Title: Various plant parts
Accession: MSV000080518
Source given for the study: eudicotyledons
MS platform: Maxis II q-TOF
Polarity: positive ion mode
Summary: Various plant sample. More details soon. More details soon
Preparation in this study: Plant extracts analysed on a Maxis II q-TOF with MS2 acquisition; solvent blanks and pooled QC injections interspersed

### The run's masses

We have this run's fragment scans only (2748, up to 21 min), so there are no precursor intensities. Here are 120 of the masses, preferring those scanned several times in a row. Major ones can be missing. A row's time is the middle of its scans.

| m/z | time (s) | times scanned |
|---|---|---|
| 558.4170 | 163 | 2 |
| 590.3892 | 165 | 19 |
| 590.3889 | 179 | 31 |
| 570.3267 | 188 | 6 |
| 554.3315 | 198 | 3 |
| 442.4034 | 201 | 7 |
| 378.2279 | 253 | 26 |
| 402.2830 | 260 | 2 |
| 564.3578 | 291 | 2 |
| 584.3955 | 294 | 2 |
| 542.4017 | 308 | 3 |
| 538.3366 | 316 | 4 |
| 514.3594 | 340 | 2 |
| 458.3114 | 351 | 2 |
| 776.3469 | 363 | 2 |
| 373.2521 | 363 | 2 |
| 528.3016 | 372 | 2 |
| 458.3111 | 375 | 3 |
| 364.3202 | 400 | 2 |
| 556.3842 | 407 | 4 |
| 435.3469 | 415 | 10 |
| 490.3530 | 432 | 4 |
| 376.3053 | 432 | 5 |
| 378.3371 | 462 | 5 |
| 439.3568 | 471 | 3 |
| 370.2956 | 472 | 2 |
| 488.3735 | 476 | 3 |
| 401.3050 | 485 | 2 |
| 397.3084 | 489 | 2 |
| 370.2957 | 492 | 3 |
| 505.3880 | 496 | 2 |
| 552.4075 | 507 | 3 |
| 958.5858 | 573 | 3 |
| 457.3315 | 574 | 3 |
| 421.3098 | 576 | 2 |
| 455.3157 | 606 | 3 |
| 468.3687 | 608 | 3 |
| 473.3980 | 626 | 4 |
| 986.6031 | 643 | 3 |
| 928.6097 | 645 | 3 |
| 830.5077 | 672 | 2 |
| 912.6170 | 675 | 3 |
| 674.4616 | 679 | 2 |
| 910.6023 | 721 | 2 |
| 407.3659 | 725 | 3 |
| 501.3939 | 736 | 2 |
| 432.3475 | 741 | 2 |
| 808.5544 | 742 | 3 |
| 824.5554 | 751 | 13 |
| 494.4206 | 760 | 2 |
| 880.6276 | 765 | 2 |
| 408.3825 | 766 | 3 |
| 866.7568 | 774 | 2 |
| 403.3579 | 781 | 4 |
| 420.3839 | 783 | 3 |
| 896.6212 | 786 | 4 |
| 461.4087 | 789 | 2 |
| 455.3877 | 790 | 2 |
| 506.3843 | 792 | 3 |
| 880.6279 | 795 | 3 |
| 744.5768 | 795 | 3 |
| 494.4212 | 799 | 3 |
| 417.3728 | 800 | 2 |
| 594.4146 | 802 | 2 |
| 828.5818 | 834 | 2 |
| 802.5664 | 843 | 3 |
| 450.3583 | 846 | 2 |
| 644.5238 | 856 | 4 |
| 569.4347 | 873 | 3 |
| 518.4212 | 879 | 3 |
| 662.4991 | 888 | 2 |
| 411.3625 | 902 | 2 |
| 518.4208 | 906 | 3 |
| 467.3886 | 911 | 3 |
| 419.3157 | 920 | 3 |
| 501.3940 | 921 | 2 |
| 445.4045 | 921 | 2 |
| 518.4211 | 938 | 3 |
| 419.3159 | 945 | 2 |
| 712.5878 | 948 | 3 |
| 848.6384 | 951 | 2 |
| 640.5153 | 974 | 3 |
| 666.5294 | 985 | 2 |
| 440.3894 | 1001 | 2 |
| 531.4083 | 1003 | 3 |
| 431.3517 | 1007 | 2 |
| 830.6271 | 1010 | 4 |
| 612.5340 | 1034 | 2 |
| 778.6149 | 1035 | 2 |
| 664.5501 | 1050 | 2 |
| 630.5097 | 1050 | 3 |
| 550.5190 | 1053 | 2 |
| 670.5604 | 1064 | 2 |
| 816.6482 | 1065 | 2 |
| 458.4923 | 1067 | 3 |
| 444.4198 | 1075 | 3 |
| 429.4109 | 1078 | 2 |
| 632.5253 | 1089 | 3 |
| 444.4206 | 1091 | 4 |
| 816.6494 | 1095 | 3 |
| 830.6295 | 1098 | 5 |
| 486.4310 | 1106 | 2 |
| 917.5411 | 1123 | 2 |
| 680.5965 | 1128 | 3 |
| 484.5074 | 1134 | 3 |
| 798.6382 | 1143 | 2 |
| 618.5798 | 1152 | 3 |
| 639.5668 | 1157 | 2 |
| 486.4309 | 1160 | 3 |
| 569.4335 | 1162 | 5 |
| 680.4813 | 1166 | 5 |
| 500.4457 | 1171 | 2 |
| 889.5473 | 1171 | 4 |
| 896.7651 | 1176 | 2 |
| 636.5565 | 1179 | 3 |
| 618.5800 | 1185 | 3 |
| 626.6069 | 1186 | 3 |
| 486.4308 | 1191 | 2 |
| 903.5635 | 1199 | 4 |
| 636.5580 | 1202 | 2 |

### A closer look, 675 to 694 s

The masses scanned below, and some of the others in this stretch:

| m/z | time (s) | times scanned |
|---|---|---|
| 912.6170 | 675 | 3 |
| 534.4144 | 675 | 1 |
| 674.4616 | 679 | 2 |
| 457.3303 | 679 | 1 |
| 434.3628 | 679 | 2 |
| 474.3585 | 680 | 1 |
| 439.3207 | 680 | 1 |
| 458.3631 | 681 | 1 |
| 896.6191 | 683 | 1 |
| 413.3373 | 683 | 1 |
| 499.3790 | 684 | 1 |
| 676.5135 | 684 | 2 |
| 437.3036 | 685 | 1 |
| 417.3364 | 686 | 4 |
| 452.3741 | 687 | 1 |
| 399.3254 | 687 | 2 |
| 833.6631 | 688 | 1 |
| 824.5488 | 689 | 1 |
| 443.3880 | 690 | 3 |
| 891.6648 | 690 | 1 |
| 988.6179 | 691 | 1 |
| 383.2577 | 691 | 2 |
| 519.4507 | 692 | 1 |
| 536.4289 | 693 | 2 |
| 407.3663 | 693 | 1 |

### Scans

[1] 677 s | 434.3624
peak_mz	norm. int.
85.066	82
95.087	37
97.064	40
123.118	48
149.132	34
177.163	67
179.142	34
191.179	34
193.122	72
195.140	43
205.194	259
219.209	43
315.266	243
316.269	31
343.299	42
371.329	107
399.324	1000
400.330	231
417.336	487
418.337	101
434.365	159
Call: Likely formula C27H44O3 ([M+NH4]+, ion C27H48NO3+). Confidence 0.95.
Peak formulas, by exact mass: m/z 434.365 C27H48NO3+ (precursor); m/z 417.336 C27H45O3+ loss of NH3; m/z 399.324 C27H43O2+ loss of H2O + NH3; m/z 343.299 C24H39O+ loss of C3H9NO2; m/z 205.194 C15H25+; m/z 193.122 C12H17O2+; m/z 177.163 C13H21+

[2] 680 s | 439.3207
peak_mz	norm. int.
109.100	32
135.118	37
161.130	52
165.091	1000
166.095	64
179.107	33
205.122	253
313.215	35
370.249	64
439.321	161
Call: The ion is C29H43O3+. Confidence 1.00.
Peak formulas, by exact mass: m/z 439.321 C29H43O3+ (precursor); m/z 205.122 C13H17O2+; m/z 165.091 C10H13O2+

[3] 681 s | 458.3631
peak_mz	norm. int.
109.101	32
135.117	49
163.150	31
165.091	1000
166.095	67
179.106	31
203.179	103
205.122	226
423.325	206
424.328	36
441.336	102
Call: Likely formula C29H44O3 ([M+NH4]+, ion C29H48NO3+). Confidence 0.93.
Peak formulas, by exact mass: m/z 441.336 C29H45O3+ loss of NH3; m/z 423.325 C29H43O2+ loss of H2O + NH3; m/z 205.122 C13H17O2+; m/z 165.091 C10H13O2+

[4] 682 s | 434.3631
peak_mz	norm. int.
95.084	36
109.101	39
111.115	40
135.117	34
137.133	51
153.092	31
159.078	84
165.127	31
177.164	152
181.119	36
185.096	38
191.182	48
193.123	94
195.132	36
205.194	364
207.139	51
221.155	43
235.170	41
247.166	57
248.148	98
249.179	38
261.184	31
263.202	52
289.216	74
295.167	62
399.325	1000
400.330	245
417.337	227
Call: Likely formula C27H44O3 ([M+NH4]+, ion C27H48NO3+). Confidence 0.94.
Peak formulas, by exact mass: m/z 417.337 C27H45O3+ loss of NH3; m/z 399.325 C27H43O2+ loss of H2O + NH3; m/z 289.216 C19H29O2+; m/z 263.202 C17H27O2+; m/z 235.170 C15H23O2+; m/z 205.194 C15H25+; m/z 193.123 C12H17O2+; m/z 177.164 C13H21+; m/z 137.133 C10H17+
Candidates for C27H44O3 [M+NH4]+, with the chance of each: 0.08 CCC1(C)CCCC2(C)C1CCC1(C)C2CC(O)C2(C)C3C(=O)OC(C)C3CCC12 (in silico); 0.07 3-Epicabraleahydroxylactone, CC1(C2CCC3(C)C2CCC2C4(C)CCC(O)C(C)(C)C4CCC23C)CCC(=O)O1; 0.03 CCC1C(=O)C2C3CCC(C(C)CCC(=O)O)C3(C)CCC2C2(C)CCC(C)CC12; 0.82 none of these

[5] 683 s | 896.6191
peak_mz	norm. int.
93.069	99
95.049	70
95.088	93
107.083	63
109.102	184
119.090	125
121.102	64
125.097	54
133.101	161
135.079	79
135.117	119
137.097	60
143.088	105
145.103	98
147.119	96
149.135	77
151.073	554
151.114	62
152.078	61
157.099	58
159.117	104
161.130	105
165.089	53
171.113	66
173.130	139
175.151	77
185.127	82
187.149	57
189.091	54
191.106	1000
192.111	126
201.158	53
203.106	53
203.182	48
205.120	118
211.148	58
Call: Fragments with one fitting formula: 95.049 C6H7O+.

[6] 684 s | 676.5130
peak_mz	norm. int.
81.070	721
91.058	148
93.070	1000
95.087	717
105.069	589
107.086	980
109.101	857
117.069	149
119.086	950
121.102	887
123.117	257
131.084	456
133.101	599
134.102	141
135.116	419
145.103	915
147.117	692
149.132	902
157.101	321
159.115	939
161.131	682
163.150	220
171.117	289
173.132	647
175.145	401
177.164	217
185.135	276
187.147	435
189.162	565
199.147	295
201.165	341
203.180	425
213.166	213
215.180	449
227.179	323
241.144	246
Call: Likely formula C40H66O7 ([M+NH4]+, ion C40H70NO7+). Confidence 0.71.
Peak formulas, by exact mass: m/z 241.144 C13H21O4+; m/z 227.179 C17H23+; m/z 215.180 C16H23+; m/z 199.147 C15H19+; m/z 187.147 C14H19+; m/z 177.164 C13H21+; m/z 173.132 C13H17+; m/z 171.117 C13H15+; m/z 157.101 C12H13+; m/z 119.086 C9H11+; m/z 117.069 C9H9+; m/z 109.101 C8H13+; m/z 107.086 C8H11+; m/z 105.069 C8H9+; m/z 93.070 C7H9+; m/z 81.070 C6H9+

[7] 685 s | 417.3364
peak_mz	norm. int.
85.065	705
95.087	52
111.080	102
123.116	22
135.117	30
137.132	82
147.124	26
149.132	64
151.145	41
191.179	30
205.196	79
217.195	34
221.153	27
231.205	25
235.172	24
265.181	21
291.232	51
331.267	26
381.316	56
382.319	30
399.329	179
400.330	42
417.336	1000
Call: The ion is C27H45O3+. Confidence 1.00.
Peak formulas, by exact mass: m/z 417.336 C27H45O3+ (precursor); m/z 381.316 C27H41O+ loss of 2 H2O; m/z 291.232 C19H31O2+; m/z 217.195 C16H25+; m/z 205.196 C15H25+; m/z 191.179 C14H23+; m/z 137.132 C10H17+; m/z 111.080 C7H11O+; m/z 85.065 C5H9O+

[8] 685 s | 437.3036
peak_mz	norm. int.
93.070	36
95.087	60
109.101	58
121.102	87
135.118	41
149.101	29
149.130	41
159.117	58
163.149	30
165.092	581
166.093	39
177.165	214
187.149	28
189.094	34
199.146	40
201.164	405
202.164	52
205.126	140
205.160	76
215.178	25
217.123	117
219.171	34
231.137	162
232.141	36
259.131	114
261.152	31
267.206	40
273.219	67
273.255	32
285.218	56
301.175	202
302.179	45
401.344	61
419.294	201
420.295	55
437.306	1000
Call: Ion formula probably C29H41O3+. Confidence 0.82.
Peak formulas, by exact mass: m/z 437.306 C29H41O3+ (precursor); m/z 419.294 C29H39O2+ loss of H2O; m/z 231.137 C15H19O2+; m/z 217.123 C14H17O2+; m/z 201.164 C15H21+; m/z 165.092 C10H13O2+; m/z 109.101 C8H13+; m/z 93.070 C7H9+

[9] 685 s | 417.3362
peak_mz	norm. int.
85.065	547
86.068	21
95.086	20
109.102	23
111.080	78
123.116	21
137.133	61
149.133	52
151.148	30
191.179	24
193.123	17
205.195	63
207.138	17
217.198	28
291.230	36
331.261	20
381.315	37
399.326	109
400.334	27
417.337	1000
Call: The ion is C27H45O3+. Confidence 1.00.
Peak formulas, by exact mass: m/z 417.337 C27H45O3+ (precursor); m/z 399.326 C27H43O2+ loss of H2O; m/z 381.315 C27H41O+ loss of 2 H2O; m/z 205.195 C15H25+; m/z 191.179 C14H23+; m/z 151.148 C11H19+; m/z 137.133 C10H17+; m/z 111.080 C7H11O+; m/z 109.102 C8H13+; m/z 85.065 C5H9O+

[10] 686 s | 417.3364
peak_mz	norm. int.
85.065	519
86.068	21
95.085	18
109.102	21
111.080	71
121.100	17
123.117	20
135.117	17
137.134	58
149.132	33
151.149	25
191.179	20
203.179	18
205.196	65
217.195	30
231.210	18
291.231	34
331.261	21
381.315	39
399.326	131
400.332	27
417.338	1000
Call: The ion is C27H45O3+. Confidence 1.00.
Peak formulas, by exact mass: m/z 417.338 C27H45O3+ (precursor); m/z 399.326 C27H43O2+ loss of H2O; m/z 381.315 C27H41O+ loss of 2 H2O; m/z 291.231 C19H31O2+; m/z 217.195 C16H25+; m/z 205.196 C15H25+; m/z 111.080 C7H11O+; m/z 85.065 C5H9O+

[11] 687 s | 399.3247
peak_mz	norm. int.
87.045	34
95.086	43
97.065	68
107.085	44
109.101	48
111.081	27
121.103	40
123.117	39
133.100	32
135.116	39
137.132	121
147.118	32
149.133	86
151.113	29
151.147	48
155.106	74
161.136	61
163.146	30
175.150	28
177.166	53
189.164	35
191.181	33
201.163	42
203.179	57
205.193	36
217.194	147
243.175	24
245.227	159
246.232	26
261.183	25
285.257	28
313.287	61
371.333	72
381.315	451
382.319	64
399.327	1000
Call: The ion is C27H43O2+. Confidence 0.95.
Peak formulas, by exact mass: m/z 399.327 C27H43O2+ (precursor); m/z 381.315 C27H41O+ loss of H2O; m/z 285.257 C21H33+; m/z 245.227 C18H29+; m/z 243.175 C17H23O+; m/z 217.194 C16H25+; m/z 201.163 C15H21+; m/z 189.164 C14H21+; m/z 155.106 C9H15O2+; m/z 151.113 C10H15O+; m/z 137.132 C10H17+; m/z 111.081 C7H11O+; m/z 109.101 C8H13+; m/z 107.085 C8H11+; m/z 97.065 C6H9O+; m/z 95.086 C7H11+

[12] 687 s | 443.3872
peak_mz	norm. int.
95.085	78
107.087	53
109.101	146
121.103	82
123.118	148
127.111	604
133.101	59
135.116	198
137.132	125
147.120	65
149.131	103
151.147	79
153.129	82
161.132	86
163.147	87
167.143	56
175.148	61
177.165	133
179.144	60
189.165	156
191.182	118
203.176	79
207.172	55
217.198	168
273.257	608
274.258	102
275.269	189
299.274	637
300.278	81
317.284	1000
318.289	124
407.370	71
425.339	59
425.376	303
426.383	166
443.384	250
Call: Likely formula C30H50O2 ([M+H]+, ion C30H51O2+). Confidence 0.91.
Peak formulas, by exact mass: m/z 443.384 C30H51O2+ (precursor); m/z 317.284 C22H37O+; m/z 299.274 C22H35+; m/z 273.257 C20H33+; m/z 167.143 C11H19O+; m/z 137.132 C10H17+; m/z 127.111 C8H15O+; m/z 109.101 C8H13+; m/z 95.085 C7H11+

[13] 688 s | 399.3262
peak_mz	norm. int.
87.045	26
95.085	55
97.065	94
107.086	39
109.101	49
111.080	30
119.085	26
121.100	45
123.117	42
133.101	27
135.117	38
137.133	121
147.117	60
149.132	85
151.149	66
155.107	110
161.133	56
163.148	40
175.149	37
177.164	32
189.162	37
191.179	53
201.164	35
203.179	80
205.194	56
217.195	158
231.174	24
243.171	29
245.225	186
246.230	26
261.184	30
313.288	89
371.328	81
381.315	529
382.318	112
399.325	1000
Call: Ion formula probably C27H43O2+. Confidence 0.89.
Peak formulas, by exact mass: m/z 399.325 C27H43O2+ (precursor); m/z 381.315 C27H41O+ loss of H2O; m/z 313.288 C23H37+ loss of C4H6O2; m/z 261.184 C17H25O2+; m/z 245.225 C18H29+; m/z 231.174 C16H23O+; m/z 217.195 C16H25+; m/z 201.164 C15H21+; m/z 191.179 C14H23+; m/z 177.164 C13H21+; m/z 155.107 C9H15O2+; m/z 151.149 C11H19+; m/z 137.133 C10H17+; m/z 119.085 C9H11+; m/z 111.080 C7H11O+; m/z 109.101 C8H13+; m/z 107.086 C8H11+; m/z 97.065 C6H9O+; m/z 95.085 C7H11+; m/z 87.045 C4H7O2+

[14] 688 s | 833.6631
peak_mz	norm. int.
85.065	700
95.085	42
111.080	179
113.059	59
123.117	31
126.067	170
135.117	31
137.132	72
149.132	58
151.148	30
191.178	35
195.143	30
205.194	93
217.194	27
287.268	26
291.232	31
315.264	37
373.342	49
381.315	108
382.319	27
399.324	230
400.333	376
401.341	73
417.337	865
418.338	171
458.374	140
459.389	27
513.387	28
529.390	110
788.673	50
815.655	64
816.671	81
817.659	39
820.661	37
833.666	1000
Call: Ion formula probably C54H89O6+. Confidence 0.89.
Peak formulas, by exact mass: m/z 833.666 C54H89O6+ (precursor); m/z 815.655 C54H87O5+ loss of H2O; m/z 529.390 C33H53O5+; m/z 458.374 C30H50O3+•; m/z 417.337 C27H45O3+; m/z 401.341 C27H45O2+; m/z 400.333 C27H44O2+•; m/z 399.324 C27H43O2+; m/z 381.315 C27H41O+; m/z 205.194 C15H25+; m/z 137.132 C10H17+; m/z 113.059 C6H9O2+; m/z 111.080 C7H11O+; m/z 95.085 C7H11+; m/z 85.065 C5H9O+

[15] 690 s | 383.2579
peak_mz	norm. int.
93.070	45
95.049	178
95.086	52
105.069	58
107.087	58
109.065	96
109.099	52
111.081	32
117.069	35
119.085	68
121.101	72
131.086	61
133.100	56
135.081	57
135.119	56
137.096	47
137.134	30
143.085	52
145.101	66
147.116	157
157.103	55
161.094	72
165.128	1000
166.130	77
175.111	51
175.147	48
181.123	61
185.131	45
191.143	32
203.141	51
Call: The ion is C25H35O3+. Confidence 0.91.
Peak formulas, by exact mass: m/z 175.111 C12H15O+; m/z 165.128 C11H17O+; m/z 145.101 C11H13+; m/z 143.085 C11H11+; m/z 137.096 C9H13O+; m/z 135.081 C9H11O+; m/z 131.086 C10H11+; m/z 119.085 C9H11+; m/z 109.065 C7H9O+; m/z 105.069 C8H9+; m/z 95.086 C7H11+; m/z 95.049 C6H7O+; m/z 93.070 C7H9+

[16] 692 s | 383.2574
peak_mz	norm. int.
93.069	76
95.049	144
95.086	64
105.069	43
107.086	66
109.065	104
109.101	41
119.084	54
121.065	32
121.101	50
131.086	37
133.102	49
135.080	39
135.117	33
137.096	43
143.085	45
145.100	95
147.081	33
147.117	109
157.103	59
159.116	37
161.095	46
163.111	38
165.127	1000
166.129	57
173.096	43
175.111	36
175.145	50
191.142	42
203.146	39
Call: The ion is C25H35O3+. Confidence 0.91.
Peak formulas, by exact mass: m/z 173.096 C12H13O+; m/z 165.127 C11H17O+; m/z 161.095 C11H13O+; m/z 143.085 C11H11+; m/z 137.096 C9H13O+; m/z 109.101 C8H13+; m/z 109.065 C7H9O+; m/z 107.086 C8H11+; m/z 95.086 C7H11+; m/z 95.049 C6H7O+; m/z 93.069 C7H9+

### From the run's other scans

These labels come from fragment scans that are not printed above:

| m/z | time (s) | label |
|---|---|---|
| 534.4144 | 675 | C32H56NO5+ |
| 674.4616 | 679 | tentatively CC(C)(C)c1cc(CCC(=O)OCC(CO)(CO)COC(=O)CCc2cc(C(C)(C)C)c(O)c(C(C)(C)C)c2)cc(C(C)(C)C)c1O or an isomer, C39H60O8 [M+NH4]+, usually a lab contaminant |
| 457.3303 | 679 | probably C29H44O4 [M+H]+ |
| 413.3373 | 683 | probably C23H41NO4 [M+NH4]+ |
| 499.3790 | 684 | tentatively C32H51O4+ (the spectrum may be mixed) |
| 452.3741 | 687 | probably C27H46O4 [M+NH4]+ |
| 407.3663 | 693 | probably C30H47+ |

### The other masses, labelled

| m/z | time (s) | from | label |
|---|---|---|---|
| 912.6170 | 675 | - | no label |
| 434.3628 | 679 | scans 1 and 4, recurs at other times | probably C27H44O3 [M+NH4]+ (perhaps background, or a peak's tail) |
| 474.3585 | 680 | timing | probably [M+NH4]+ of the molecule that gives 457.3303 (C29H44O4) |
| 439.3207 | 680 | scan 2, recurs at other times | C29H43O3+ (perhaps background, or a peak's tail) |
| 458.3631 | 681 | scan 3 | probably C29H44O3 [M+NH4]+ |
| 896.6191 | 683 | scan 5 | no label |
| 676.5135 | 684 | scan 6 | probably C40H66O7 [M+NH4]+ |
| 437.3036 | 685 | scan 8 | tentatively C29H41O3+ |
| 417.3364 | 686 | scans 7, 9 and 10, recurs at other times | C27H45O3+ (perhaps background, or a peak's tail) |
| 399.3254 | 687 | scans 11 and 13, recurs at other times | C27H43O2+ (perhaps background, or a peak's tail) |
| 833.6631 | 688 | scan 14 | tentatively C54H89O6+ |
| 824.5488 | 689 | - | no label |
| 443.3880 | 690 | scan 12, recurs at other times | probably C30H50O2 [M+H]+ (perhaps background, or a peak's tail) |
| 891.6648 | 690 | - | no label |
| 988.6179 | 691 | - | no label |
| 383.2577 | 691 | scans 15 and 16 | C25H35O3+ |
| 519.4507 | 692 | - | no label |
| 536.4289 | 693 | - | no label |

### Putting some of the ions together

- At 679 s, 2 masses probably come from one molecule, C29H44O4: 457.3303 [M+H]+ and 474.3585 [M+NH4]+.